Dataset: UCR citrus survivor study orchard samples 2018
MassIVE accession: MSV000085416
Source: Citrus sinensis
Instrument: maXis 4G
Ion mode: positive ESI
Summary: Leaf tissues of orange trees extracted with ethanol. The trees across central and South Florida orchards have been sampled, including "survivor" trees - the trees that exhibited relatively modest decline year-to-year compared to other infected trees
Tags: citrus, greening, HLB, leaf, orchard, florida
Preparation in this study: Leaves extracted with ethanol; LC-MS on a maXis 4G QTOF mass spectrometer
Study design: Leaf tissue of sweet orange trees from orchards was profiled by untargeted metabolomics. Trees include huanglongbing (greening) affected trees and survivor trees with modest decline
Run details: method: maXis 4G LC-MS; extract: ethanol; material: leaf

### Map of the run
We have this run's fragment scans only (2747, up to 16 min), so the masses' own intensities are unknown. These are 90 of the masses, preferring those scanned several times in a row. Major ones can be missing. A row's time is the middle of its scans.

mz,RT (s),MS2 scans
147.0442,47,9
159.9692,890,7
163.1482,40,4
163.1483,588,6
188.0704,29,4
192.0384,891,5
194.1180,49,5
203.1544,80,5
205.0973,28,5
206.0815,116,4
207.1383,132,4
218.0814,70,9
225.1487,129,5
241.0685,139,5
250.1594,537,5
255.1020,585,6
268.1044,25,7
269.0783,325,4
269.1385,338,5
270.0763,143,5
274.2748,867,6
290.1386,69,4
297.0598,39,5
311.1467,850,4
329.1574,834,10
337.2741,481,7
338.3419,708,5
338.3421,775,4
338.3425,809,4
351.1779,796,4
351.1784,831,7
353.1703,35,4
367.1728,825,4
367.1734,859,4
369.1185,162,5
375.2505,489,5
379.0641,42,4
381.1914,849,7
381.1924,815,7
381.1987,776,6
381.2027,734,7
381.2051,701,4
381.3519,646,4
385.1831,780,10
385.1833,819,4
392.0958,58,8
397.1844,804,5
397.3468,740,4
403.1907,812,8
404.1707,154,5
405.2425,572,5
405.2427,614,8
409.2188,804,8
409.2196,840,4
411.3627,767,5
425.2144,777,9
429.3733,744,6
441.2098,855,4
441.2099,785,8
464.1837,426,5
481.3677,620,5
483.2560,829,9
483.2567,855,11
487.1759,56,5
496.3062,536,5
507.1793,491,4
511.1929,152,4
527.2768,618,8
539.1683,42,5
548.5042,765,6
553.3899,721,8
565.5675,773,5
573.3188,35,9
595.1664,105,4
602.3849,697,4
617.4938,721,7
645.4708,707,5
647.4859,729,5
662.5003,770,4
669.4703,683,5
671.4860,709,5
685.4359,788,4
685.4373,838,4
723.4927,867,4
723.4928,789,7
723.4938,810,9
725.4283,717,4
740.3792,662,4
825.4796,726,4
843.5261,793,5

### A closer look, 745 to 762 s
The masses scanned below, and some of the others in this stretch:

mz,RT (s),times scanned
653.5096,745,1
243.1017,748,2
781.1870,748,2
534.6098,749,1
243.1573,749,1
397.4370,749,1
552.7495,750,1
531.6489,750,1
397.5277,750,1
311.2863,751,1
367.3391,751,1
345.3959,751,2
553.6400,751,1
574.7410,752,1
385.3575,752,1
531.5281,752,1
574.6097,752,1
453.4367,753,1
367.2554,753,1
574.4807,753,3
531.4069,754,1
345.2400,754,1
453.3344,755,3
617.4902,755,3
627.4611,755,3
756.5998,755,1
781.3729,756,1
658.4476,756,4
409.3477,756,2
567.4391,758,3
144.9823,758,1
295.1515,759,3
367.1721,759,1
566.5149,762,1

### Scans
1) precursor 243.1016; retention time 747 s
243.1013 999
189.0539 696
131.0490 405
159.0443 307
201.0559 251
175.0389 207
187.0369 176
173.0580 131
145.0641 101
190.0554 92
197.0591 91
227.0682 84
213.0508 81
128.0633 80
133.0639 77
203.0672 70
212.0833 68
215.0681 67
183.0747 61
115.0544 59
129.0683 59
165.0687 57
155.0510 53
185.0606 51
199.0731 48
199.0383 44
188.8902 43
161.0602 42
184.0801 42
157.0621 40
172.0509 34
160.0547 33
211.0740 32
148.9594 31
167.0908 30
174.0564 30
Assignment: The ion is C15H15O3+. Estimated probability 1.00. Likely class: Coumarins and derivatives.
Assigned peaks:
  m/z 115.0544 C9H7+
  m/z 131.0490 C9H7O+
  m/z 133.0639 C9H9O+
  m/z 145.0641 C10H9O+ (loss of C5H6O2)
  m/z 159.0443 C10H7O2+ (loss of C5H8O)
  m/z 161.0602 C10H9O2+ (loss of C5H6O)
  m/z 175.0389 C10H7O3+ (loss of C5H8)
  m/z 185.0606 C12H9O2+ (loss of C3H6O)
  m/z 189.0539 C11H9O3+ (loss of C4H6)
  m/z 197.0591 C13H9O2+ (loss of C2H6O)
  m/z 199.0383 C12H7O3+ (loss of C3H8)
  m/z 243.1013 C15H15O3+ (precursor)

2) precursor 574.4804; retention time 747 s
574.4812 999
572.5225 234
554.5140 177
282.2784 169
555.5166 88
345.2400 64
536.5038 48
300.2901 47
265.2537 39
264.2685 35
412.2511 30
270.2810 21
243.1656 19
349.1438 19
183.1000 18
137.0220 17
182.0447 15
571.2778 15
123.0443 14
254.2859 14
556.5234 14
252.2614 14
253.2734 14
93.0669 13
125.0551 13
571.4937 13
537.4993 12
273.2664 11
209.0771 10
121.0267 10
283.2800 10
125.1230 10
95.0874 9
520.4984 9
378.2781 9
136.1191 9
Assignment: Ion formula probably C36H64NO4+. This scan alone may not settle the call.

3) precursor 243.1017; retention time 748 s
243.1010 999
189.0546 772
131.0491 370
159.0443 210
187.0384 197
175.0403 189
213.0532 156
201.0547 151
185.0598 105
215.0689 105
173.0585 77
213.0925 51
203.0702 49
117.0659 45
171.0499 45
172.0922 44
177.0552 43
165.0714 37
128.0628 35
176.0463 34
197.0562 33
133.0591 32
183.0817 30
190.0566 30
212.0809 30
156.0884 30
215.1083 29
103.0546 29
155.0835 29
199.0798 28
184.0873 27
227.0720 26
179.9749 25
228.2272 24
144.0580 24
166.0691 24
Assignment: The ion is C15H15O3+. Estimated probability 1.00. Likely class: Coumarins and derivatives.
Assigned peaks:
  m/z 131.0491 C9H7O+
  m/z 159.0443 C10H7O2+ (loss of C5H8O)
  m/z 177.0552 C10H9O3+ (loss of C5H6)
  m/z 185.0598 C12H9O2+ (loss of C3H6O)
  m/z 187.0384 C11H7O3+ (loss of C4H8)
  m/z 189.0546 C11H9O3+ (loss of C4H6)
  m/z 201.0547 C12H9O3+ (loss of C3H6)
  m/z 203.0702 C12H11O3+ (loss of C3H4)
  m/z 243.1010 C15H15O3+ (precursor)

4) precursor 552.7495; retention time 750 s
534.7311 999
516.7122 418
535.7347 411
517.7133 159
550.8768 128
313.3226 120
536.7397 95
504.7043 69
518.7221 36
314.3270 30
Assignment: Likely inorganic or metal-containing ion. Estimated probability 0.65.

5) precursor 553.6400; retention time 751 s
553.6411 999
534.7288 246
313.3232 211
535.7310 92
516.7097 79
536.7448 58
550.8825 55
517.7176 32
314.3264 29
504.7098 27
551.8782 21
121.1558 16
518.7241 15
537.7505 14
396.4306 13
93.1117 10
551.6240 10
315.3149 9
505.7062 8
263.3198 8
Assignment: Likely inorganic or metal-containing ion. Estimated probability 0.65.

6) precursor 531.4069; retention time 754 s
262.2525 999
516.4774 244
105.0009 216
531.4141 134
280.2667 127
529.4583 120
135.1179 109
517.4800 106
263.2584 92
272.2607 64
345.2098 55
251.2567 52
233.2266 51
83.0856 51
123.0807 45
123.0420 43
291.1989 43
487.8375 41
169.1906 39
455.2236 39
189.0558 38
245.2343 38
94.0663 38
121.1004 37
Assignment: The ion is C30H59O5S+. This scan alone may not settle the call. Much of the strong signal is not assigned to this ion.

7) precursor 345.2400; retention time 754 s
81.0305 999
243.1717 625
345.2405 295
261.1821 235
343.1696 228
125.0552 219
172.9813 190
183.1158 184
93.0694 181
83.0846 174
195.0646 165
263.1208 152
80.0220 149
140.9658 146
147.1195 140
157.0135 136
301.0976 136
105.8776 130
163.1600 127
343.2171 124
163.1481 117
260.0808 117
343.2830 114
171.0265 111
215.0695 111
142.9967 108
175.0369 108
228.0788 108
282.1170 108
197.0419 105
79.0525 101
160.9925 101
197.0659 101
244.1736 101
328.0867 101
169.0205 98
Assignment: Ion formula probably C20H34NaO3+.

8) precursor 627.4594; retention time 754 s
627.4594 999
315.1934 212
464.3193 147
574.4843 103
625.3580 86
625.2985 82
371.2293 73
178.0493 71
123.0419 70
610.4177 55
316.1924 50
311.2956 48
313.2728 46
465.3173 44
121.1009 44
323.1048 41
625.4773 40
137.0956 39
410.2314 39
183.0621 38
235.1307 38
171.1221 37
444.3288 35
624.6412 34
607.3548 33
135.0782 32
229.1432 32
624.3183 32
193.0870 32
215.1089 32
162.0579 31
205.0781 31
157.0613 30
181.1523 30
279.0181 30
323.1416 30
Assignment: Ion formula probably C37H64NaO6+. This scan alone may not settle the call.

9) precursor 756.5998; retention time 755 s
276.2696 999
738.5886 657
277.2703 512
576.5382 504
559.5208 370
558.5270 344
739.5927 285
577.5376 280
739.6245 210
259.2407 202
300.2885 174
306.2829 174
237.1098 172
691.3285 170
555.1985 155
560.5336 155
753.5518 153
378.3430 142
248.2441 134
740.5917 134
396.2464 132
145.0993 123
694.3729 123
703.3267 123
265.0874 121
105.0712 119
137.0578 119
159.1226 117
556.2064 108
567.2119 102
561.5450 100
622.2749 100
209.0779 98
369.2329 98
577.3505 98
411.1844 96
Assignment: C43H82NO9+; most likely C43H81NO9 as [M+H]+. No structure assigned.

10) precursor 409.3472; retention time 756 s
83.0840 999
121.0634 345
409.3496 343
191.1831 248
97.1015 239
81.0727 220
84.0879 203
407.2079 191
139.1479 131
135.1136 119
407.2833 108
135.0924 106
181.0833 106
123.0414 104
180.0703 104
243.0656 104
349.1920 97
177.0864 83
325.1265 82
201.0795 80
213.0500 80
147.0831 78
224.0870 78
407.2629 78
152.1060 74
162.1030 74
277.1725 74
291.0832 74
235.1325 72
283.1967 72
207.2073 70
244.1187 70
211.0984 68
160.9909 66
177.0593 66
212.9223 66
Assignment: The ion is C29H45O+. This scan alone may not settle the call. Much of the strong signal is not assigned to this ion.

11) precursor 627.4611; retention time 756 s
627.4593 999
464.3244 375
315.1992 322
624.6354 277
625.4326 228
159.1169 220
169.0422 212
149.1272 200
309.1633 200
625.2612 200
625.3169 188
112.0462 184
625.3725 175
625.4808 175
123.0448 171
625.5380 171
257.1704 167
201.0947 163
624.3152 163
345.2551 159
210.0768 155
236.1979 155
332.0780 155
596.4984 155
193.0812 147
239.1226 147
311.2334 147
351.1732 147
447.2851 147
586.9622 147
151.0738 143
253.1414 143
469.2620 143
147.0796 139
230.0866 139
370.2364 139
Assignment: Ion formula probably C37H64NaO6+. This scan alone may not settle the call.

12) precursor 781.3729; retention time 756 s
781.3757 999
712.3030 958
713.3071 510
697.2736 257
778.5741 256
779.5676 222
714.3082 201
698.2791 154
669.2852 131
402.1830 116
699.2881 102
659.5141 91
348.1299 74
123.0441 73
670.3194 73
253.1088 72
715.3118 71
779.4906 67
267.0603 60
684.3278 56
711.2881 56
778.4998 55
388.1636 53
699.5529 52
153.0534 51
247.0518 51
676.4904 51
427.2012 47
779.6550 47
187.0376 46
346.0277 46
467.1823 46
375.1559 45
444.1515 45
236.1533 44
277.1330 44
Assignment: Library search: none. Formula: undetermined. Losses from the precursor: C5H8 to 713.3071. Small ions: 123.0441 C7H7O2+.

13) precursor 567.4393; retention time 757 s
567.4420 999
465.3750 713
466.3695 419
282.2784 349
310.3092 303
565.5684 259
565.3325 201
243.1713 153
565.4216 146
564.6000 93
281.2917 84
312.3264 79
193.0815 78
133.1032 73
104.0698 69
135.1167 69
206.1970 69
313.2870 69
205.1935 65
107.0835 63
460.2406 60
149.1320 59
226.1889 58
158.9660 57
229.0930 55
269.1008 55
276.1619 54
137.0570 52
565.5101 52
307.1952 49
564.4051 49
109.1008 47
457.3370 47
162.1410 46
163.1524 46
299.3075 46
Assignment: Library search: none. Formula: undetermined. Small ions: 149.1320 C11H17+, 135.1167 C10H15+, 109.1008 C8H13+, 104.0698 C4H10NO2+.

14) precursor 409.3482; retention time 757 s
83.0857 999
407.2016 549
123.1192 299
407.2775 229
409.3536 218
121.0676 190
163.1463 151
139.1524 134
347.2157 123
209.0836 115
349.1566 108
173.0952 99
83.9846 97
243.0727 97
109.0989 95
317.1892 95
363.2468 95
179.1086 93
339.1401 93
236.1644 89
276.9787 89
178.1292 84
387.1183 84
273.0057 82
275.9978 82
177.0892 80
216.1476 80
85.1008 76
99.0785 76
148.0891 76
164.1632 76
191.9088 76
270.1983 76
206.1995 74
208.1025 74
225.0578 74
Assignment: Ion formula probably C29H45O+. This scan alone may not settle the call.

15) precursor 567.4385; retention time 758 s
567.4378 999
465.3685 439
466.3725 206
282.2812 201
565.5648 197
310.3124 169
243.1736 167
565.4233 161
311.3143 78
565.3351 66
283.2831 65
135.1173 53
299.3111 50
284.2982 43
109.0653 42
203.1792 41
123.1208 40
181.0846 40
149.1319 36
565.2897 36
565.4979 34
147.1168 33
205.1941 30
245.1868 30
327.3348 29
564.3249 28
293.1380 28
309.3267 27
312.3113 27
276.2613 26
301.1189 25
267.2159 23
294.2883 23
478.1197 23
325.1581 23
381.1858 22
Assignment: C35H60NaO4+; most likely C35H60O4 as [M+Na]+. No structure assigned.

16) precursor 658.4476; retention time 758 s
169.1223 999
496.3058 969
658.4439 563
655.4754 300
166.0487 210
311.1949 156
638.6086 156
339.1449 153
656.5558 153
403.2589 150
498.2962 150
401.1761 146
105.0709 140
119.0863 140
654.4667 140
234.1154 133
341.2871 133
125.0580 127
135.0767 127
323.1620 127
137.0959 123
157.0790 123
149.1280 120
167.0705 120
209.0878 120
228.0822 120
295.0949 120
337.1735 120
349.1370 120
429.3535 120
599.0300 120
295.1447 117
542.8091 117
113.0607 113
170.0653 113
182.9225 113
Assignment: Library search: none. Formula: undetermined. Small ions: 169.1223 C10H17O2+, 149.1280 C6H17N2O2+, 119.0863 C9H11+.

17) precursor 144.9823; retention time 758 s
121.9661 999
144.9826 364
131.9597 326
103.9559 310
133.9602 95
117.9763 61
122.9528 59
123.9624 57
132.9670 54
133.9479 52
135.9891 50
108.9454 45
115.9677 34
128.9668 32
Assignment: Likely inorganic or metal-containing ion. Estimated probability 0.80.

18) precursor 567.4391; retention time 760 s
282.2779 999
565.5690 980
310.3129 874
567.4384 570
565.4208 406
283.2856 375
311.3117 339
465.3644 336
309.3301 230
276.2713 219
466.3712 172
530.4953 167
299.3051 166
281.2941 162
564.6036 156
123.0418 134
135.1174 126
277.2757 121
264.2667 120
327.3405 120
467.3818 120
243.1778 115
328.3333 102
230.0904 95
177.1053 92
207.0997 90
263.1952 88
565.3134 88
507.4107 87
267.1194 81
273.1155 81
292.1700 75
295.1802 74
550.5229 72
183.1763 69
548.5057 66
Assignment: Ion formula probably C35H60NaO4+. This scan alone may not settle the call. Much of the strong signal is not assigned to this ion.

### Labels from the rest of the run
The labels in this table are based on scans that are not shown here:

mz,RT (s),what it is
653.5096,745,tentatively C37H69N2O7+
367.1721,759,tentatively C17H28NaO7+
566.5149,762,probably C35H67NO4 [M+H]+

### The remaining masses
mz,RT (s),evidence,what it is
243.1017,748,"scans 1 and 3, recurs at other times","C15H15O3+ (perhaps background, or a peak's tail)"
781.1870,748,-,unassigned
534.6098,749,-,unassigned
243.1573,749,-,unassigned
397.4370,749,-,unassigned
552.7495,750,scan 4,probably an inorganic or metal-containing ion
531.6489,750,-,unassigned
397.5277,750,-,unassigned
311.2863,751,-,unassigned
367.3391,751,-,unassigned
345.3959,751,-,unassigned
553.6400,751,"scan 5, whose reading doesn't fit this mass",unassigned
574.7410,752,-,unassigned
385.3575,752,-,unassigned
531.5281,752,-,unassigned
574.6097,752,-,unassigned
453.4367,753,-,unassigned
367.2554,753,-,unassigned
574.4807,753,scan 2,tentatively C36H64NO4+
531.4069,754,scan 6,probably C30H59O5S+ (the spectrum may be mixed)
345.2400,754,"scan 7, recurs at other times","tentatively C20H34NaO3+ (perhaps background, or a peak's tail)"
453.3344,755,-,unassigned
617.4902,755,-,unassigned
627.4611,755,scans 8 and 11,tentatively C37H64NaO6+
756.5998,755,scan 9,probably C43H81NO9 [M+H]+
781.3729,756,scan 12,unassigned
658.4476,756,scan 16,unassigned
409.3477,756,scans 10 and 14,probably C29H45O+ (the spectrum may be mixed)
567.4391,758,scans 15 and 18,probably C35H60O4 [M+Na]+
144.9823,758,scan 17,probably an inorganic or metal-containing ion
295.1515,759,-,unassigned